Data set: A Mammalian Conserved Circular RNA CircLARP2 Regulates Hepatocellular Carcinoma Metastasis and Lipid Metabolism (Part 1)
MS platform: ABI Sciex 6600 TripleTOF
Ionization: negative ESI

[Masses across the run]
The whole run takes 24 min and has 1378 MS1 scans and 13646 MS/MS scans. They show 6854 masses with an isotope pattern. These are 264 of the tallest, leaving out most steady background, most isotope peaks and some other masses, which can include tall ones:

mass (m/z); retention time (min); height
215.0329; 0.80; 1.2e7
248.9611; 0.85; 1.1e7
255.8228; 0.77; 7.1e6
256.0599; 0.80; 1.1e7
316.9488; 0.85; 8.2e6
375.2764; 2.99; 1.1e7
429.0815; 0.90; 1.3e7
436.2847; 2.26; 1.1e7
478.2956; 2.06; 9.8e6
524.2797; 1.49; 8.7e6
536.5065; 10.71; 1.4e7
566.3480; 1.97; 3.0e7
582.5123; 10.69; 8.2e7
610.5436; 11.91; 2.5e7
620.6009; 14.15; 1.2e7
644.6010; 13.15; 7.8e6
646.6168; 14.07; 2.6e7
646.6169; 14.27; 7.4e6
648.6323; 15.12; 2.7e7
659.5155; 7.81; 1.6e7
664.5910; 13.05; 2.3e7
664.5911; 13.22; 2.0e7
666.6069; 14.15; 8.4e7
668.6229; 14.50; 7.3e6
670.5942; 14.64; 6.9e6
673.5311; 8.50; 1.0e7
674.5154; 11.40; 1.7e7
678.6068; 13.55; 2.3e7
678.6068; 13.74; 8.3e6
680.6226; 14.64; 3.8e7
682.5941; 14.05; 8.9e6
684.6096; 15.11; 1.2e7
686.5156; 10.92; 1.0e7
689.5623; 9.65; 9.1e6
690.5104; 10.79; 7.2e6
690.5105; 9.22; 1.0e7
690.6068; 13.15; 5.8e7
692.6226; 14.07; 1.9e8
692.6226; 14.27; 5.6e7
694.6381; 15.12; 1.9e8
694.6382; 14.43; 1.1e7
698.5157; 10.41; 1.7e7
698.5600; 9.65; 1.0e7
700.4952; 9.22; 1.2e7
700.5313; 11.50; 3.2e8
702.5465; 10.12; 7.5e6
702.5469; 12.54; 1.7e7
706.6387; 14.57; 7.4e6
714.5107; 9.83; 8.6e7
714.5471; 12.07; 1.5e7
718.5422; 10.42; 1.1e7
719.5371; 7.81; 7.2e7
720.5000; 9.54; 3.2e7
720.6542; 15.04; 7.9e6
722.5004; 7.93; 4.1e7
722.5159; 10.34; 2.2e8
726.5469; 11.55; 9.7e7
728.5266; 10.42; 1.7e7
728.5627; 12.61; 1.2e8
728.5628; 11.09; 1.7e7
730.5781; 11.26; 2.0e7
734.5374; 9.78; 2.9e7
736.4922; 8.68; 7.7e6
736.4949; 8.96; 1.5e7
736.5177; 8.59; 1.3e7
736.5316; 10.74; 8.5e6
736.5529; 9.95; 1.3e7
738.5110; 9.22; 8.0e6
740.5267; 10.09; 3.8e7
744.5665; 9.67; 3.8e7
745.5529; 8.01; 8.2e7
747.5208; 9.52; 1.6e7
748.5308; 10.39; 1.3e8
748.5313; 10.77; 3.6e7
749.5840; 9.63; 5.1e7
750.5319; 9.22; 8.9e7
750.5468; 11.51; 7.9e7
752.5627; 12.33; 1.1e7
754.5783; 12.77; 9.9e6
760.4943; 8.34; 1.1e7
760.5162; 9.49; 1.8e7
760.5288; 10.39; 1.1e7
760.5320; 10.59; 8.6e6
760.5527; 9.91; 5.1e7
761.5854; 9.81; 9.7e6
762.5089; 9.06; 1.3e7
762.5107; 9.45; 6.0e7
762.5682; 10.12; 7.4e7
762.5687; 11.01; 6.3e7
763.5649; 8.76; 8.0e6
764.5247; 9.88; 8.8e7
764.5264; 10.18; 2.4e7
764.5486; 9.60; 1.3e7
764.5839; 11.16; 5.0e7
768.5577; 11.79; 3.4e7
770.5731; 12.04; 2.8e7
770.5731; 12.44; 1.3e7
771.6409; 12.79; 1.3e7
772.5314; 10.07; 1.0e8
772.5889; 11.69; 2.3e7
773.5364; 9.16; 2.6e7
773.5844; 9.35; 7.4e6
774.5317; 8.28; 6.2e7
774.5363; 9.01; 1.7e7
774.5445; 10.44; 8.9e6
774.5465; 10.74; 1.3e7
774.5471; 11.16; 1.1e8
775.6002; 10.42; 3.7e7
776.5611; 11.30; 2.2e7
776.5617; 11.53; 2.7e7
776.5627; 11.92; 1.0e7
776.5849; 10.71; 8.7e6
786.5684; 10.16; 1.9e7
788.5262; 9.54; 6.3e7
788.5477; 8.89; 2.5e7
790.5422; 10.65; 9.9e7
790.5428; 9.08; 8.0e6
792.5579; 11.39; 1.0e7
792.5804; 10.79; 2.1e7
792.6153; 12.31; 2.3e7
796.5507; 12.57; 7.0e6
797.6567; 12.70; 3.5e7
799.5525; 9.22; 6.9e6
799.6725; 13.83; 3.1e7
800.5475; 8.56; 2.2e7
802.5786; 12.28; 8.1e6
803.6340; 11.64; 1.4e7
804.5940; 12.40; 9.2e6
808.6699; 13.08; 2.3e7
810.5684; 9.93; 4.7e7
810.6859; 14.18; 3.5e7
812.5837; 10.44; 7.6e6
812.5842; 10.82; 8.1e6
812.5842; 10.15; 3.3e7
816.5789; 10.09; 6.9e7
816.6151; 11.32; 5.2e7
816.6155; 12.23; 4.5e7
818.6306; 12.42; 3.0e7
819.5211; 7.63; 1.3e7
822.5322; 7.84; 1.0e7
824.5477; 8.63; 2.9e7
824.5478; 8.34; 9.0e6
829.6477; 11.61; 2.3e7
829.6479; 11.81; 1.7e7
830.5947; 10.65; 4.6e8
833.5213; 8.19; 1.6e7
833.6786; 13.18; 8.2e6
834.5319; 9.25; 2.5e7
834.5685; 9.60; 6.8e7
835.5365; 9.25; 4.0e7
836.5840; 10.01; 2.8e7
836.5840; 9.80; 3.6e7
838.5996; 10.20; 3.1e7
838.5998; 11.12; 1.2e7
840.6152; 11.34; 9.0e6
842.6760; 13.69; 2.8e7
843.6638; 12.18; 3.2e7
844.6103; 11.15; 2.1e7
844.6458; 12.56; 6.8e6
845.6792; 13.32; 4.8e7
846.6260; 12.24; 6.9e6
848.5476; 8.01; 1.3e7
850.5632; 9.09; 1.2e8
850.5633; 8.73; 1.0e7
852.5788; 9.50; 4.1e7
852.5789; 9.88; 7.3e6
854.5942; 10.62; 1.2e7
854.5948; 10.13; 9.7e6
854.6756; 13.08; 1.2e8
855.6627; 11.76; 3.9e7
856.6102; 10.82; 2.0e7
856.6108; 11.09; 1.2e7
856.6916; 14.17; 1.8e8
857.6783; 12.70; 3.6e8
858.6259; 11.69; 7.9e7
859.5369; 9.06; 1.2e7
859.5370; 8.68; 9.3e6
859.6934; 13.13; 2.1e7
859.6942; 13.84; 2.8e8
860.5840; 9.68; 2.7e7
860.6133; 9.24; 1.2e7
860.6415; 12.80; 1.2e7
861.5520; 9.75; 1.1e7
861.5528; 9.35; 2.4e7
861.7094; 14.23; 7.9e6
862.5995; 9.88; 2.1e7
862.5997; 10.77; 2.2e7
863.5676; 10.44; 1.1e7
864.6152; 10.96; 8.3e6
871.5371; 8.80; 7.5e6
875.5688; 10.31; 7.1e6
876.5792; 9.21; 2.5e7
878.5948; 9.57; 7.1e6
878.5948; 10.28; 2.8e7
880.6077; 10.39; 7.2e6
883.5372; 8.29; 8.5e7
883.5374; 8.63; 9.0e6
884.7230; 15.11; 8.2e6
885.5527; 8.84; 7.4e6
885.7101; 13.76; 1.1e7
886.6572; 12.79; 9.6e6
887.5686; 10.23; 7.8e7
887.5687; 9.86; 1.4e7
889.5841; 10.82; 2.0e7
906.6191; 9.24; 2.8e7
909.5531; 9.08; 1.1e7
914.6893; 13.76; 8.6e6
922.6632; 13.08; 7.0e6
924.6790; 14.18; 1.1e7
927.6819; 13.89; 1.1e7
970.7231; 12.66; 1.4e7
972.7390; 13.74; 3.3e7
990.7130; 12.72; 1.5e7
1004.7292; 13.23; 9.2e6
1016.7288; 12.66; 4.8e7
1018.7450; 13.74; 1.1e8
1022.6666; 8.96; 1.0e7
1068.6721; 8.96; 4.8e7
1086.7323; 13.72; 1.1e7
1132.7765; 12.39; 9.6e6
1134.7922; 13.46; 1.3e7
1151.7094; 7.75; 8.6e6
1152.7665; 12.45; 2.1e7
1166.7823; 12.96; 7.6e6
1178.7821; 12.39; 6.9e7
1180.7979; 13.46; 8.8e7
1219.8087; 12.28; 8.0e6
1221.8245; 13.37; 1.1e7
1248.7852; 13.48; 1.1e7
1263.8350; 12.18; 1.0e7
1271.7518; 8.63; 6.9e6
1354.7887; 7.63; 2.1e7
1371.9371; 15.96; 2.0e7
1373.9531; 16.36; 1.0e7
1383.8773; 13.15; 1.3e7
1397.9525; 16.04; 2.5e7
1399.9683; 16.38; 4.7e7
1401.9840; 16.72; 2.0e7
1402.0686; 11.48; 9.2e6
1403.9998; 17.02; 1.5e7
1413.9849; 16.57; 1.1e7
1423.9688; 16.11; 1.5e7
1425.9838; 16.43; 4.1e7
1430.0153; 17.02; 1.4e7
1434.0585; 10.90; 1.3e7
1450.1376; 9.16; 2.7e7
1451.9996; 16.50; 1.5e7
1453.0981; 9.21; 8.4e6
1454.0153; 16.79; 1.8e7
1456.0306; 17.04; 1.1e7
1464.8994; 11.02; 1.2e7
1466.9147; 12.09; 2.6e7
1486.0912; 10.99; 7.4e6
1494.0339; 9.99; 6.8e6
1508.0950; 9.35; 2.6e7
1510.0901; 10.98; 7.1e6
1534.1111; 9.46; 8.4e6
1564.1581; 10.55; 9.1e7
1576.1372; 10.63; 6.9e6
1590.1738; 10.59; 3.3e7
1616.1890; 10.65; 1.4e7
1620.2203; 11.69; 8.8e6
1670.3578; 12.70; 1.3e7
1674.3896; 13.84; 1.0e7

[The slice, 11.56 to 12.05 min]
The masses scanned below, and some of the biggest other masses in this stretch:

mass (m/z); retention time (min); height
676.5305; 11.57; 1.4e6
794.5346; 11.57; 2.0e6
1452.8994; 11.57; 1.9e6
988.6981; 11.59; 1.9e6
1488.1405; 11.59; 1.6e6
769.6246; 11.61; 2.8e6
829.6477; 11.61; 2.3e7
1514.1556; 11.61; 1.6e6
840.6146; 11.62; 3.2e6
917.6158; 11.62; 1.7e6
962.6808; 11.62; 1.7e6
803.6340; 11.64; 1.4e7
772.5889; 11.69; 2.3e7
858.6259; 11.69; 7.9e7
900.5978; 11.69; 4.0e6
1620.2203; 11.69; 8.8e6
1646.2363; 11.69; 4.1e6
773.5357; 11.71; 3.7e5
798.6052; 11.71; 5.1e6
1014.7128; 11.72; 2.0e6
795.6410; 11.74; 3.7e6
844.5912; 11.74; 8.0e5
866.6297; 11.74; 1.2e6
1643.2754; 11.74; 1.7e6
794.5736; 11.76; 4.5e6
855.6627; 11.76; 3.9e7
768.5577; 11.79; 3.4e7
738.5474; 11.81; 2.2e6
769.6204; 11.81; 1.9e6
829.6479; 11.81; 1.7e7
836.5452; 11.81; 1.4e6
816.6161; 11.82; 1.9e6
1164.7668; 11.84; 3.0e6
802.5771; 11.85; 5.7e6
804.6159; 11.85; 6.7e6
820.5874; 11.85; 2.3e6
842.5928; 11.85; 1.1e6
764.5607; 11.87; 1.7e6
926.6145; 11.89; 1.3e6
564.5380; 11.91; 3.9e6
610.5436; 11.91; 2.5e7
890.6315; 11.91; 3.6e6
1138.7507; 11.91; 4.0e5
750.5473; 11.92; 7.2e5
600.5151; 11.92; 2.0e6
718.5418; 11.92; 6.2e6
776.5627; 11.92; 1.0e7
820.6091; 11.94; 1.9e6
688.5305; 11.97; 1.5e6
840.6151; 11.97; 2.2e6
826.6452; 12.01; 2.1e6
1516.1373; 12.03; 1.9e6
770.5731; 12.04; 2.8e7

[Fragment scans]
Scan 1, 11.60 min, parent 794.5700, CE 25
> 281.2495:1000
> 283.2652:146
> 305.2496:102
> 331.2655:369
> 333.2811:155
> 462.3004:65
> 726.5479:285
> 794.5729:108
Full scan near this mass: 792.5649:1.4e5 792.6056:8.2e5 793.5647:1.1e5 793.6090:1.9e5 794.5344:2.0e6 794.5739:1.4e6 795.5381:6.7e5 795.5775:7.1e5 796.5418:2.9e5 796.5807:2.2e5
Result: Peaks explained: 726.5479 C41H77NO7P-, 333.2811 C22H37O2-, 331.2655 C22H35O2-, 281.2495 C18H33O2-. Likely formula C45H82NO8P ([M-H]-, ion C45H81NO8P-). Likely class: Glycerophospholipids.

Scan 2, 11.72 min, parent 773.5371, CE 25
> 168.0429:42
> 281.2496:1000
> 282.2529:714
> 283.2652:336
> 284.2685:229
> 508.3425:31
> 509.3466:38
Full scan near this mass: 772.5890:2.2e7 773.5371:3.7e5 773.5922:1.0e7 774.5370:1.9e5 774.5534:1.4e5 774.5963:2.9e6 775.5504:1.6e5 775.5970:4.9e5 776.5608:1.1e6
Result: Fragments: 283.2652 C18H35O2-, 281.2496 C18H33O2-. Likely formula C42H79O10P ([M-H]-, ion C42H78O10P-). Likely class: Glycerophospholipids.

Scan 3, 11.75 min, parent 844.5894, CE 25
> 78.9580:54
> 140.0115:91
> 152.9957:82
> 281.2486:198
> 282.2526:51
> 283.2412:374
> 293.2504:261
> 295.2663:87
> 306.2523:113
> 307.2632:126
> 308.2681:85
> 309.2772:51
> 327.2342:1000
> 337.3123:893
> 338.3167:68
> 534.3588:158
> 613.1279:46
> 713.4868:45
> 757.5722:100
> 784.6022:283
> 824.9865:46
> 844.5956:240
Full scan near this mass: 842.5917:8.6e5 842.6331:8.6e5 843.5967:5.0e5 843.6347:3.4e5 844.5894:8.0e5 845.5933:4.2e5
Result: [M-H]- of PE 22:1_22:6, C49H84NO8P (rule-based lipid annotation). Chain lengths come from the fragments; sn-positions and double-bond positions are open.

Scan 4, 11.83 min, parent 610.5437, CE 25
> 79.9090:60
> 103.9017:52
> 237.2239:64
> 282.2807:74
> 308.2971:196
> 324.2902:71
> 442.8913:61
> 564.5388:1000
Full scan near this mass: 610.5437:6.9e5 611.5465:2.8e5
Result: Assigned product ions: 564.5388 C36H70NO3-, 308.2971 C20H38NO-. Ion formula C37H72NO5-; adduct and structure open. Likely class: Sphingolipids.

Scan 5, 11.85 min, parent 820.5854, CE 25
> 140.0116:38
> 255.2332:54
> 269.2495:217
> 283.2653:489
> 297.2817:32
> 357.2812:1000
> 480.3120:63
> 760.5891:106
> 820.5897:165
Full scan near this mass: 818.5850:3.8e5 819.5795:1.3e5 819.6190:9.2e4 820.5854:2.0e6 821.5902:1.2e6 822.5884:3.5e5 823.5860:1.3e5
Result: Likely formula C47H84NO8P ([M-H]-, ion C47H83NO8P-). Likely class: Glycerophospholipids.

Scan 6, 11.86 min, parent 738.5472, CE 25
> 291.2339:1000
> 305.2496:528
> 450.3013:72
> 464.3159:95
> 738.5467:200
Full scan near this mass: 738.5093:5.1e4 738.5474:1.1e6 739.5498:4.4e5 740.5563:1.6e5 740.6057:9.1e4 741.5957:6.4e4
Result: Likely formula C42H78NO7P ([M-H]-, ion C42H77NO7P-). Likely class: Glycerophospholipids.

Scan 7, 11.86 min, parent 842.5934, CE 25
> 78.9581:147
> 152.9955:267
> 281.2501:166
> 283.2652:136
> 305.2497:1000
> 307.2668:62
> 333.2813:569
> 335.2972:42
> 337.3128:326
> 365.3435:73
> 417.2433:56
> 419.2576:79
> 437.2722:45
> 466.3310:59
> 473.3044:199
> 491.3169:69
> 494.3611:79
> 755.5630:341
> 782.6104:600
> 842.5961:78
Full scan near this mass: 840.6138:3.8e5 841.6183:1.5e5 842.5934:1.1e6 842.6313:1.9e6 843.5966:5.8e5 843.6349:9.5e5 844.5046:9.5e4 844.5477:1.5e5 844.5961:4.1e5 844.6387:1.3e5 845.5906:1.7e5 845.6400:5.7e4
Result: Ion formula C46H85NO10P-; adduct and structure open. Likely class: Glycerophospholipids.

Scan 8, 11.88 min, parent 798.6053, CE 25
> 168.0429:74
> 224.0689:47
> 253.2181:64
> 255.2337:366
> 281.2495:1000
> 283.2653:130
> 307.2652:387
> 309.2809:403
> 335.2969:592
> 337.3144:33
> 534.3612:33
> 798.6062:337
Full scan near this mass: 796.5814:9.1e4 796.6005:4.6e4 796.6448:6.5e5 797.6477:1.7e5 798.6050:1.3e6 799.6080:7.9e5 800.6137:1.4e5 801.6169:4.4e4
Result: Likely formula C45H86NO8P ([M-H]-, ion C45H85NO8P-). Likely class: Glycerophospholipids.
Chance of each structure for C45H86NO8P [M-H]-: 0.18 CCCCCC=CCC=CCCCCCCCCCC(=O)OC(COC(=O)CCCCCCCCCCCCCCCCC)COP(=O)(O)OCCN(C)C; 0.11 CCCCCC=CCC=CCCCCCCCCCC(=O)OCC(COP(=O)(O)OCCN(C)C)OC(=O)CCCCCCCCCCCCCCCCC; 0.71 something else

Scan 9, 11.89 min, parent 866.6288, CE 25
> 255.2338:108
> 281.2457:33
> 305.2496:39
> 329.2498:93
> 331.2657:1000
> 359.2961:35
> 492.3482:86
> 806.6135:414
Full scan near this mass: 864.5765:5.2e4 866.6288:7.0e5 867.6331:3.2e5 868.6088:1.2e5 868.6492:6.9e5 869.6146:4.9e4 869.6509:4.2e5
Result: A weak lead: PC O-40:5, C48H88NO7P, [M+HCOO]-.

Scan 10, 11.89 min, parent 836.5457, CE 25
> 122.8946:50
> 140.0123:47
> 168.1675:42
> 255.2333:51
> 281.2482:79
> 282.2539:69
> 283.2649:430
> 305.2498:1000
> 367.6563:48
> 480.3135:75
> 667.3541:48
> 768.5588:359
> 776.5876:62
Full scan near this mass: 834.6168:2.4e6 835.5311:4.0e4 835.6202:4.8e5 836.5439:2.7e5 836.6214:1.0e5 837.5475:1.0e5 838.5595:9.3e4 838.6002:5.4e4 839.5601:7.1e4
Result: Probably PE 38:3, C43H80NO8P, as [M-H+HCOONa]-. This ion alone may not settle the call.

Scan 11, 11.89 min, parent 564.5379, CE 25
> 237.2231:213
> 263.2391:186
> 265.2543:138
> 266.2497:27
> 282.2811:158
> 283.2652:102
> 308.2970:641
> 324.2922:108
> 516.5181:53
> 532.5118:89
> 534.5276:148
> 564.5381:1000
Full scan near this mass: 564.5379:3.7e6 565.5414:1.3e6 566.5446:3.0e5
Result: Elutes with scan 4, and the two masses fit one molecule, C36H71NO3, as [M+HCOO]- there and [M-H]- here. Assigned ions: 308.2970 C20H38NO-, 282.2811 C18H36NO-, 263.2391 C18H31O-, 237.2231 C16H29O-. C36H71NO3, seen as [M-H]-: Cer 36:1;O2. Only the total of carbons and double bonds is known. Compound class: ceramide.

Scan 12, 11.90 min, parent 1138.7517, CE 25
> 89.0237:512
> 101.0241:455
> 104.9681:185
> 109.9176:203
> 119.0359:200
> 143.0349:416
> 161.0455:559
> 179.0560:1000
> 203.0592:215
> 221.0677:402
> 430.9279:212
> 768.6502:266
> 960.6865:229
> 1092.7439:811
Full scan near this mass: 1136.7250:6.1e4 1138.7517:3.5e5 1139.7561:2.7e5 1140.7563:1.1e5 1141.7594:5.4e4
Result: Peaks explained: 1092.7439 C57H106NO18-, 179.0560 C6H11O6-, 161.0455 C6H9O5-, 143.0349 C6H7O4-, 101.0241 C4H5O3-, 89.0237 C3H5O3-. Ion formula C58H108NO20-; adduct and structure open. Likely class: Sphingolipids.

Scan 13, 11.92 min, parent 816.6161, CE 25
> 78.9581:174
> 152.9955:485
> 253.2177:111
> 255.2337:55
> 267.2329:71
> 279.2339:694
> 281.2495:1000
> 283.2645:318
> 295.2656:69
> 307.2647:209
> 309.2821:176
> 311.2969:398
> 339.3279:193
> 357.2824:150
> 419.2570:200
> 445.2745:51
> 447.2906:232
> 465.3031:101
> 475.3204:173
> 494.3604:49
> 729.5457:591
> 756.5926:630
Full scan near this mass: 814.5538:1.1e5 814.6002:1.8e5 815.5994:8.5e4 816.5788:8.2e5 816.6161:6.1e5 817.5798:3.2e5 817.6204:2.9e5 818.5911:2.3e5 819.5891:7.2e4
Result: Tentative composition C45H87NO9P-. The spectrum may be mixed.

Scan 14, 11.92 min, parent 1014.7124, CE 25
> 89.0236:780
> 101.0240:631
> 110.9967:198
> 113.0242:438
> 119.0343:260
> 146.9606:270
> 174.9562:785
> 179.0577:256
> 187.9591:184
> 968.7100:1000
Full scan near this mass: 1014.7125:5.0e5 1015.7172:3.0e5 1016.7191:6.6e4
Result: Tentative composition C55H100NO15-. A better scan would help confirm this.

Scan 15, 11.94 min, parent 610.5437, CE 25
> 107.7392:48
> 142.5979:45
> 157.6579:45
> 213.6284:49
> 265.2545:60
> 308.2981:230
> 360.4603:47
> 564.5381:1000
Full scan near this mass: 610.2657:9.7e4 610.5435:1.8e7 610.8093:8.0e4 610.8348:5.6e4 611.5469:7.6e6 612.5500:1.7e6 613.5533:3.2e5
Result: Comes out with scan 11, and together they fit one molecule, C36H71NO3, as [M-H]- there and [M+HCOO]- here. The ion is then C37H72NO5-.

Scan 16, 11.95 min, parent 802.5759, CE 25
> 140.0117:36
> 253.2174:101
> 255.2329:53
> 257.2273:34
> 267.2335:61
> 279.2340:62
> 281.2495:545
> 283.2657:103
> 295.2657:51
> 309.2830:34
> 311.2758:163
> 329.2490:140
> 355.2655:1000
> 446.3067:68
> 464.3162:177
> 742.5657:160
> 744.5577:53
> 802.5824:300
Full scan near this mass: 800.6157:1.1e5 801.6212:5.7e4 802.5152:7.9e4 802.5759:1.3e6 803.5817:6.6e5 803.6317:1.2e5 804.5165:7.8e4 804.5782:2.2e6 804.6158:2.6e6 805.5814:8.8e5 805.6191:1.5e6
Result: Likely formula C47H82NO7P ([M-H]-, ion C47H81NO7P-). Likely class: Glycerophospholipids. A better scan would help confirm this.

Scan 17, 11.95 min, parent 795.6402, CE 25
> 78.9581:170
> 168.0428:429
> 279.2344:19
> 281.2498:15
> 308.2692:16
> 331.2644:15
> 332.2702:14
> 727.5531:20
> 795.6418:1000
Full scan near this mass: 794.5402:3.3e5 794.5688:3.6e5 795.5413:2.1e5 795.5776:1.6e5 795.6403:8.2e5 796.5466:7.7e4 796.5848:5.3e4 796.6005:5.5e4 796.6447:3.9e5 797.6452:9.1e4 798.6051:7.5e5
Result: Assigned ions: 279.2344 C18H31O2-, 168.0428 C4H11NO4P-. Probably SM 41:3;O2, C46H89N2O6P, as [M-H]-.

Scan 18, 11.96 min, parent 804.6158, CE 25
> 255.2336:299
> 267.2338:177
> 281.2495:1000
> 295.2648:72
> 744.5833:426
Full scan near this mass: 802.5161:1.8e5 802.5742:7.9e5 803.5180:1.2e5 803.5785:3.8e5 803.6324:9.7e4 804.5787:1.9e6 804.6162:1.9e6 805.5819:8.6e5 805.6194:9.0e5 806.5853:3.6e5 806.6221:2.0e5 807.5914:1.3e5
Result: Likely formula C43H86NO7P ([M+HCOO]-, ion C44H87NO9P-). Likely class: Glycerophospholipids. A better scan would help confirm this.

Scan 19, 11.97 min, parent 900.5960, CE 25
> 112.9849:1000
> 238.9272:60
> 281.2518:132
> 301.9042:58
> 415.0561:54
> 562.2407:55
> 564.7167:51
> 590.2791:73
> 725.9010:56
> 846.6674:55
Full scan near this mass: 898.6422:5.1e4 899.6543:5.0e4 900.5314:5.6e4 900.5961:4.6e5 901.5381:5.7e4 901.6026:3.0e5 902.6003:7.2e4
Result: A weak lead: PC 36:1, C44H86NO8P, [M+CF3COO]-. This ion alone may not settle the call.

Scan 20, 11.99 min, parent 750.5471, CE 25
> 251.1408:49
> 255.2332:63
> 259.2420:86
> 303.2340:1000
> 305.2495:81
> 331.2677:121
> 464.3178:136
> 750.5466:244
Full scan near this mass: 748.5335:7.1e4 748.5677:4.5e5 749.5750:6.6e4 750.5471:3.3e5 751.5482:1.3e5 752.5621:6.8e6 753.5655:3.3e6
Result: Likely formula C43H78NO7P ([M-H]-, ion C43H77NO7P-). Likely class: Glycerophospholipids.

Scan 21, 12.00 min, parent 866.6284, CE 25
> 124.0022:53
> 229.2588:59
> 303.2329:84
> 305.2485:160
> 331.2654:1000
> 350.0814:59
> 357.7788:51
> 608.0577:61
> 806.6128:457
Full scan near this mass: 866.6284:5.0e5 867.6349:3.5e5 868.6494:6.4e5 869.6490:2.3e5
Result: Likely formula C48H88NO7P ([M+HCOO]-, ion C49H89NO9P-). Likely class: Glycerophospholipids. A better scan would help confirm this.

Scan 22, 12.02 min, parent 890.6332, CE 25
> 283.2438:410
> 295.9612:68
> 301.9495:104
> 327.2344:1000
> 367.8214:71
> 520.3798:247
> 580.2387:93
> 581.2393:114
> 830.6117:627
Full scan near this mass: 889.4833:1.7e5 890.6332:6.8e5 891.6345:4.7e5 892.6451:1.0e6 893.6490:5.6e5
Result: Assigned product ions: 830.6117 C49H85NO7P-, 327.2344 C22H31O2-. A weak lead: PC O-42:7, C50H88NO7P, [M+HCOO]-.

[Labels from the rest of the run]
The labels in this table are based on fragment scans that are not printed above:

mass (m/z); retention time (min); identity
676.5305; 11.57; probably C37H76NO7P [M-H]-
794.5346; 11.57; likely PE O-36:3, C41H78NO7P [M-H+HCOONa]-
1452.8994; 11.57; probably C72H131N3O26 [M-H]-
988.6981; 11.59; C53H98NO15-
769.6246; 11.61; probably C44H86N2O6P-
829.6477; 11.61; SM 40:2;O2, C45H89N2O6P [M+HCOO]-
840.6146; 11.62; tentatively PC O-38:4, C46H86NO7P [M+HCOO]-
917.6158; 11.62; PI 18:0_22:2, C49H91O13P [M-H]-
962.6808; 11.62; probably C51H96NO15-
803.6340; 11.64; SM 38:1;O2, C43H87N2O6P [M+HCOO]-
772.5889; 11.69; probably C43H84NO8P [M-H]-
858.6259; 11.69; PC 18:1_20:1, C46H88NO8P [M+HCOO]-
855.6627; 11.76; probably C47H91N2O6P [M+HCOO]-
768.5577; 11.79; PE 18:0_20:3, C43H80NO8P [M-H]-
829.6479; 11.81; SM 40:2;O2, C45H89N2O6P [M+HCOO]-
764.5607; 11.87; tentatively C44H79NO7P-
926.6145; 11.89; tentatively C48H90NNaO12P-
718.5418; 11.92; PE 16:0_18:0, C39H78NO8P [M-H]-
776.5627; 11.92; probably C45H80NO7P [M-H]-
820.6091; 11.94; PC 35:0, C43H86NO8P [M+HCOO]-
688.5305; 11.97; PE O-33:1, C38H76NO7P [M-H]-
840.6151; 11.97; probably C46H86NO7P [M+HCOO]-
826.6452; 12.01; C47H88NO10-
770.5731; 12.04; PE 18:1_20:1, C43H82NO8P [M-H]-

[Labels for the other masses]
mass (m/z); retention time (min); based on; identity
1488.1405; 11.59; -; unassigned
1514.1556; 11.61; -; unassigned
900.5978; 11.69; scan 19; tentatively PC 36:1, C44H86NO8P [M+CF3COO]-
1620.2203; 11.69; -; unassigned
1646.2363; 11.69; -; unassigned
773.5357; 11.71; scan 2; probably C42H79O10P [M-H]-
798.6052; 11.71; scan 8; probably C45H86NO8P [M-H]-
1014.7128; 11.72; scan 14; tentatively C55H100NO15-
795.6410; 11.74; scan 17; likely SM 41:3;O2, C46H89N2O6P [M-H]-
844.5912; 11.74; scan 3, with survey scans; probably an isotope peak of 842.5928, and not the ion that its scan alone suggests
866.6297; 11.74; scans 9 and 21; tentatively PC O-40:5, C48H88NO7P [M+HCOO]-
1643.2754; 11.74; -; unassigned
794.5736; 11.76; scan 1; probably C45H82NO8P [M-H]-
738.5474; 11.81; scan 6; probably C42H78NO7P [M-H]-
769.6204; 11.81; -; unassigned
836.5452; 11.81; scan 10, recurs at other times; likely PE 38:3, C43H80NO8P [M-H+HCOONa]- (perhaps background, or a peak's tail)
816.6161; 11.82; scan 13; tentatively C45H87NO9P- (the spectrum may be mixed)
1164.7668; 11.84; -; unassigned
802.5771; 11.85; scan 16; probably C47H82NO7P [M-H]-
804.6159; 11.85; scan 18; probably C43H86NO7P [M+HCOO]-
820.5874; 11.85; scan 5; probably C47H84NO8P [M-H]-
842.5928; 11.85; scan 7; C46H85NO10P-
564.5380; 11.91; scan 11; putatively Cer 36:1;O2, C36H71NO3 [M-H]-
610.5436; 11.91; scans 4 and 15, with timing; probably [M+HCOO]- of the molecule that gives 564.5380 (putatively Cer 36:1;O2)
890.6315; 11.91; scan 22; tentatively PC O-42:7, C50H88NO7P [M+HCOO]-
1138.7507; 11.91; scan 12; C58H108NO20-
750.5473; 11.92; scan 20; probably C43H78NO7P [M-H]-
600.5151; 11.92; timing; probably [M+Cl]- of the molecule that gives 564.5380 (putatively Cer 36:1;O2)
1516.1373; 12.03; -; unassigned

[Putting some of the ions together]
- At 11.91 min, 3 masses probably come from one molecule, putatively Cer 36:1;O2 (C36H71NO3): 564.5380 [M-H]-, 610.5436 [M+HCOO]- and 600.5151 [M+Cl]-.